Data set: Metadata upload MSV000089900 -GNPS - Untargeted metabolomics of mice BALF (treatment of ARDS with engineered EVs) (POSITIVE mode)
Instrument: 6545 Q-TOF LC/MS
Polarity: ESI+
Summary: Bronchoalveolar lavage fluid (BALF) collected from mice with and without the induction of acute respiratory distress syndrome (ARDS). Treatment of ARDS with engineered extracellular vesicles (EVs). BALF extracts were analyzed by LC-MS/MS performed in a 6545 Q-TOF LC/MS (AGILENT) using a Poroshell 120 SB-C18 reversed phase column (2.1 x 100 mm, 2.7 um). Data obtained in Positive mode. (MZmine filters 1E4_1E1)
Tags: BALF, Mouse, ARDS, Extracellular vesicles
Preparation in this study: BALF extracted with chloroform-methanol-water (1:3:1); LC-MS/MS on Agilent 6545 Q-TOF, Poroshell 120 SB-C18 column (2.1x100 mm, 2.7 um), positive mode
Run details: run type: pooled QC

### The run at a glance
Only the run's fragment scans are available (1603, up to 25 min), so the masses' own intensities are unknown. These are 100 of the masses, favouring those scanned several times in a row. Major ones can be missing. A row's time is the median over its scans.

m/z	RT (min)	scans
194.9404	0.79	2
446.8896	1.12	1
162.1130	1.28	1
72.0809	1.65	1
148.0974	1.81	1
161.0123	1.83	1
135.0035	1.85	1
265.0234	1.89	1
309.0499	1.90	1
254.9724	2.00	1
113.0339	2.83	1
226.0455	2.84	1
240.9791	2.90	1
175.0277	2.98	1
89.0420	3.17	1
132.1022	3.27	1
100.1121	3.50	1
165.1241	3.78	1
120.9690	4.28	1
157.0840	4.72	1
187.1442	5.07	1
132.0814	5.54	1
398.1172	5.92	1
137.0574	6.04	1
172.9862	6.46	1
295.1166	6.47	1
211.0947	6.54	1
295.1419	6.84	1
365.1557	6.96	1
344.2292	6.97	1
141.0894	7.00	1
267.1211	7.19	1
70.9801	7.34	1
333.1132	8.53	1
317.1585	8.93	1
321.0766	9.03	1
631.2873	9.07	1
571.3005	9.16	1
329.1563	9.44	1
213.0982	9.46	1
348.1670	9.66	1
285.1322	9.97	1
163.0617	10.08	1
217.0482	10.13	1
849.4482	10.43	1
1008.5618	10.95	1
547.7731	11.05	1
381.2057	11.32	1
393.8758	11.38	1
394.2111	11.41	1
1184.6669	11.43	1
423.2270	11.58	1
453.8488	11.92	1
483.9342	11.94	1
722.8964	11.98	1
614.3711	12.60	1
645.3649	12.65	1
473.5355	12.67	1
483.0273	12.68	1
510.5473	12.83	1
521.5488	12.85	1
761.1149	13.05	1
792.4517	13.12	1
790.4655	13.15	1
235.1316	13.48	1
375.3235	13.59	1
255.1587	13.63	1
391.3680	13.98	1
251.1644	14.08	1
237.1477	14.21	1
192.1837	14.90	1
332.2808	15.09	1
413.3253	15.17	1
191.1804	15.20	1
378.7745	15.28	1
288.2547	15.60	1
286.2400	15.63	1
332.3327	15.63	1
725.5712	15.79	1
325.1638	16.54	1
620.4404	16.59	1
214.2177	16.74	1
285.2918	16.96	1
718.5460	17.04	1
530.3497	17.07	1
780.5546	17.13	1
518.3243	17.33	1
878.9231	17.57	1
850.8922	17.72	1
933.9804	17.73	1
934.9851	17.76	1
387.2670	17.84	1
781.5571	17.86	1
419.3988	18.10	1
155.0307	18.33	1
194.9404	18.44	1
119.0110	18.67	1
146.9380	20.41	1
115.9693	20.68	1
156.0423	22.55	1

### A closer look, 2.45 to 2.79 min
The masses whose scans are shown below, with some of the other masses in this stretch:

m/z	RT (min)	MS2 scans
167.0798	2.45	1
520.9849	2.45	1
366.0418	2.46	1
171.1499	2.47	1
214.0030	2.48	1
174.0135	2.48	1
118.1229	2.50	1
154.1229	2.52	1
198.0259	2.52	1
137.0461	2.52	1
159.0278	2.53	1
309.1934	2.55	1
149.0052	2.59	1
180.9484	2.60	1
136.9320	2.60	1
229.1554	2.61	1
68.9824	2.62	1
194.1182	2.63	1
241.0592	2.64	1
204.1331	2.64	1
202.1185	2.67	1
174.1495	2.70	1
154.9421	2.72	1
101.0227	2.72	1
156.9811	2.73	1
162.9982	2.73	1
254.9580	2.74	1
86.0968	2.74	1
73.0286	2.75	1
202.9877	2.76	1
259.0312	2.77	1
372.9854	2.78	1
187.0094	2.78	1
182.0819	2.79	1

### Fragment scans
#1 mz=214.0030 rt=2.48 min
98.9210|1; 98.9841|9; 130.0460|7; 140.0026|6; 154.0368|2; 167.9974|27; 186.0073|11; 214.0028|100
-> Losses from the precursor: CO to 186.0073, CH2O2 to 167.9974, C2H2O3 to 140.0026. Formula candidates: C7H5ClN3O3+, score 0.38. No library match.

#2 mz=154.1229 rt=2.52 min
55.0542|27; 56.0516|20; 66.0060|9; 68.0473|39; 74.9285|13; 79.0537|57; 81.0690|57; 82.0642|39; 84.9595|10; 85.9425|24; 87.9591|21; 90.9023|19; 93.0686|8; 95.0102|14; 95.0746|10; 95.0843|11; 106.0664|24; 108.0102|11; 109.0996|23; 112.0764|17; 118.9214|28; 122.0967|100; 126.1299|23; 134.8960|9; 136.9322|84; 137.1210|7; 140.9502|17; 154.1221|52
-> Tentative composition C9H16NO+.

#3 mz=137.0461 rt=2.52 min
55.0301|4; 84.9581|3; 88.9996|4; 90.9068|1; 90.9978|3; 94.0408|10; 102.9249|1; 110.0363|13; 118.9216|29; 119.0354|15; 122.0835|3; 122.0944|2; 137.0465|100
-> Likely formula C5H4N4O ([M+H]+, ion C5H5N4O+).

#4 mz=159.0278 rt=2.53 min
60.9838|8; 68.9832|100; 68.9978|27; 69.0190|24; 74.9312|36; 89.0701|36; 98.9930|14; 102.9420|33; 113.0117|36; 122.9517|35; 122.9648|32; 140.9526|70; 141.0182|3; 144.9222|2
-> Comes out with scan 3, and the two masses fit one molecule, C5H4N4O, as [M+H]+ there and [M+Na]+ here. So this ion is probably C5H4N4NaO+.

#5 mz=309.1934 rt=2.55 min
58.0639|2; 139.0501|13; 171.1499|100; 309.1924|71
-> Formula candidates: C15H25N4O3+, score 0.49. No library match.

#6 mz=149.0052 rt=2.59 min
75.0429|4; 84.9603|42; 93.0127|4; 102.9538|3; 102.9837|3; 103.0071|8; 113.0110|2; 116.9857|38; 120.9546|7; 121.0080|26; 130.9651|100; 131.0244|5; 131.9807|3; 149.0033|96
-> Reads as inorganic or metal-containing ion. (p = 0.80)

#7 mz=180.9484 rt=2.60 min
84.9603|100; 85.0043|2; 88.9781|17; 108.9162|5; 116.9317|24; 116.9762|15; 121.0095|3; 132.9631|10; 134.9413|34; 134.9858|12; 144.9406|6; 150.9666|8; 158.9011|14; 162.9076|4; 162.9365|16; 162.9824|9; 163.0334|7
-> Reads as inorganic or metal-containing ion. (p = 0.80)

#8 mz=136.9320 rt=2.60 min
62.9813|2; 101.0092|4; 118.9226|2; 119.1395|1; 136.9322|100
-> Reads as inorganic or metal-containing ion. This scan alone may not settle the call. (p = 0.71)

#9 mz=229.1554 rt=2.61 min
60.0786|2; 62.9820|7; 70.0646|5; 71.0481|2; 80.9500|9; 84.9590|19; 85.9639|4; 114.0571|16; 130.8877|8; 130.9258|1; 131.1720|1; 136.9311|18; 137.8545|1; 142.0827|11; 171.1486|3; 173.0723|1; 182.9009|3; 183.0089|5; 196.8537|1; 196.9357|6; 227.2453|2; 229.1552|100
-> Tentative composition C11H21N2O3+. This ion alone may not settle the call.

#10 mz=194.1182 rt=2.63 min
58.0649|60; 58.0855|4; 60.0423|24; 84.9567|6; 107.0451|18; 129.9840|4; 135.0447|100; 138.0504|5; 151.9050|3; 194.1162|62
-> Losses from the precursor: C3H9N to 135.0447. Formula candidates: C11H16NO2+, score 0.45. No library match.

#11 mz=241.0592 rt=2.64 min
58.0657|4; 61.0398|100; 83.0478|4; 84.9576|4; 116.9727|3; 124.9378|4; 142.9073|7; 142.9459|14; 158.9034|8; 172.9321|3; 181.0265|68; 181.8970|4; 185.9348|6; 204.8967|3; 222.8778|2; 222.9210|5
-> Formula candidates: C6H14N2O6P+, score 0.11. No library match.

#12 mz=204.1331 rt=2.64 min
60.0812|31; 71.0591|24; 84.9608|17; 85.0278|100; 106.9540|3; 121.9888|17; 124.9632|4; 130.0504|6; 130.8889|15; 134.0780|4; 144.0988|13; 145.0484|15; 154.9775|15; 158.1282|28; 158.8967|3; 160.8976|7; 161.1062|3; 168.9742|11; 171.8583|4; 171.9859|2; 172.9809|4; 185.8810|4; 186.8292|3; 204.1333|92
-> Losses from the precursor: CH2O2 to 158.1282. No confident formula. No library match.

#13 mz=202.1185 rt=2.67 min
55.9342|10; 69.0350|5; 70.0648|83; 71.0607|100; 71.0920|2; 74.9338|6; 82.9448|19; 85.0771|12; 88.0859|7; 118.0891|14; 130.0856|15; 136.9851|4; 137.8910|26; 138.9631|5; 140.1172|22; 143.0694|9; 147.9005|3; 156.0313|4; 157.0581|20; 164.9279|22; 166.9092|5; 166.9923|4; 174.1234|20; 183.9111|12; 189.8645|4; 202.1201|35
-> [M+H]+ of C8H15N3O3; best candidate, uncertain: 2-Oxo-5-(3,3-dimethylguanidine-1-yl)pentanoic acid, CN(C)C(N)=NCCCC(=O)C(=O)O. (p = 0.56). Likely class: Carboxylic acids and derivatives. This scan alone may not settle the call.
Structure candidates for C8H15N3O3 [M+H]+, most likely first: 2-Oxo-5-(3,3-dimethylguanidine-1-yl)pentanoic acid, CN(C)C(N)=NCCCC(=O)C(=O)O: 0.56; 5-(3,3'-dimethylguanidino)-2-oxopentanoate, CN=C(NC)NCCCC(=O)C(=O)O: 0.30; something else: 0.14
Assigned peaks: m/z 202.1201 C8H16N3O3+ (precursor); m/z 174.1234 C7H16N3O2+ (loss of CO); m/z 130.0856 C6H12NO2+ (loss of C2H4N2O); m/z 85.0771 C4H9N2+ (loss of C4H7NO3); m/z 71.0607 C3H7N2+ (loss of C5H9NO3); m/z 70.0648 C4H8N+ (loss of C4H8N2O3)

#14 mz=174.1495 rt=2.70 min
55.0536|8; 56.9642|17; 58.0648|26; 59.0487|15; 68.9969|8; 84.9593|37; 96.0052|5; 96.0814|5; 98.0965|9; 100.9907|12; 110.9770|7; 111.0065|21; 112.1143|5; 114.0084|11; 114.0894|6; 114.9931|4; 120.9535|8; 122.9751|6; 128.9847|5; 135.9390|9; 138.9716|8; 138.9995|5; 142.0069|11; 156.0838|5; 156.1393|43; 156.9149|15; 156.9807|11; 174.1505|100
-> Composition C9H20NO2+; not identified further.

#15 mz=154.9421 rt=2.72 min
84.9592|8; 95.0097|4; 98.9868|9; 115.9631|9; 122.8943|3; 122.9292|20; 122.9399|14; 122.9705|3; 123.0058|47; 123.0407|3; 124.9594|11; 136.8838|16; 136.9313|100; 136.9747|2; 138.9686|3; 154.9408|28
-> Reads as inorganic or metal-containing ion. This scan alone may not settle the call. (p = 0.73)

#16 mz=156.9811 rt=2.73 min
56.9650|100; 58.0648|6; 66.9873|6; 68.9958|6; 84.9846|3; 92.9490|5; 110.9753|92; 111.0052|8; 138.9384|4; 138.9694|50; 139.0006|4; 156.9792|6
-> Reads as inorganic or metal-containing ion. (p = 0.80)

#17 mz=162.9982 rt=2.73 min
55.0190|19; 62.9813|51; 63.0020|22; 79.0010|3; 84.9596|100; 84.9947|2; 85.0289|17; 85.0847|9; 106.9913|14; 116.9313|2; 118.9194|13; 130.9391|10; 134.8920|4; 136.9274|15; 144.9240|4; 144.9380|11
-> Reads as inorganic or metal-containing ion. (p = 0.80)

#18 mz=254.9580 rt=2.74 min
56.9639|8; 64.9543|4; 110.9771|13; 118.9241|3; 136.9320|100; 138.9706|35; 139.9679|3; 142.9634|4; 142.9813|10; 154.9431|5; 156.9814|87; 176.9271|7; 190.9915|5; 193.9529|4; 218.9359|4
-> Reads as inorganic or metal-containing ion. (p = 0.80)

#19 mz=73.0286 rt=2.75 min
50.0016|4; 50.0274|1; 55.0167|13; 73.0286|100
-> Likely formula C3H4O2 ([M+H]+, ion C3H5O2+).

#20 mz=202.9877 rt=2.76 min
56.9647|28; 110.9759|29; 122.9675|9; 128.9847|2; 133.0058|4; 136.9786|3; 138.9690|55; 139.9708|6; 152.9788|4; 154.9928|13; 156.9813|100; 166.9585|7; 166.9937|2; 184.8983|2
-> Reads as inorganic or metal-containing ion. (p = 0.80)

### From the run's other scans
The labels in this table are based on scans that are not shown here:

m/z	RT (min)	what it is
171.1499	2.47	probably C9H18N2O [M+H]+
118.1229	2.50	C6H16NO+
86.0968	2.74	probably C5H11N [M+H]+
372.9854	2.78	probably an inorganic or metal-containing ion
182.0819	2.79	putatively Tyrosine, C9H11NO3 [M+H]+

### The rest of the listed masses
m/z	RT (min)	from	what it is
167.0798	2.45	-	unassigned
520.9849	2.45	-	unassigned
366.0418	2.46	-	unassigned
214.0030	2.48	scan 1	unassigned
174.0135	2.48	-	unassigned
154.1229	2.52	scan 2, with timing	probably [M+H-NH3]+ of the molecule that gives 171.1499 (C9H18N2O)
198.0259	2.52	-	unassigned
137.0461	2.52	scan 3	probably C5H4N4O [M+H]+
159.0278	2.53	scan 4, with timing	probably [M+Na]+ of the molecule that gives 137.0461 (C5H4N4O)
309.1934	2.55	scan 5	unassigned
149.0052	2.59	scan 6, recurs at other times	probably an inorganic or metal-containing ion (perhaps background, or a peak's tail)
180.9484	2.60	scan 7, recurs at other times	probably an inorganic or metal-containing ion (perhaps background, or a peak's tail)
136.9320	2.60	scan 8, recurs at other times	probably an inorganic or metal-containing ion (perhaps background, or a peak's tail)
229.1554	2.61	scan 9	tentatively C11H21N2O3+
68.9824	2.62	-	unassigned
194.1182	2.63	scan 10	unassigned
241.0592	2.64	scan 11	unassigned
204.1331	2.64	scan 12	unassigned
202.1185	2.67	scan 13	tentatively 2-Oxo-5-(3,3-dimethylguanidine-1-yl)pentanoic acid, C8H15N3O3 [M+H]+
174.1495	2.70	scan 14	probably C9H20NO2+
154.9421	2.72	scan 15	probably an inorganic or metal-containing ion
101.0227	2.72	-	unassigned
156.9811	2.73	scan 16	probably an inorganic or metal-containing ion
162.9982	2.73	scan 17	probably an inorganic or metal-containing ion
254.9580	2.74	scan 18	probably an inorganic or metal-containing ion
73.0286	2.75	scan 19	probably C3H4O2 [M+H]+
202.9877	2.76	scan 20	probably an inorganic or metal-containing ion
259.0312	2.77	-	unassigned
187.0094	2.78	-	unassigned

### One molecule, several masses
- At 2.47 min, 2 masses probably come from one molecule, C9H18N2O: 171.1499 [M+H]+ and 154.1229 [M+H-NH3]+.
- At 2.52 min, 2 masses probably come from one molecule, C5H4N4O: 137.0461 [M+H]+ and 159.0278 [M+Na]+.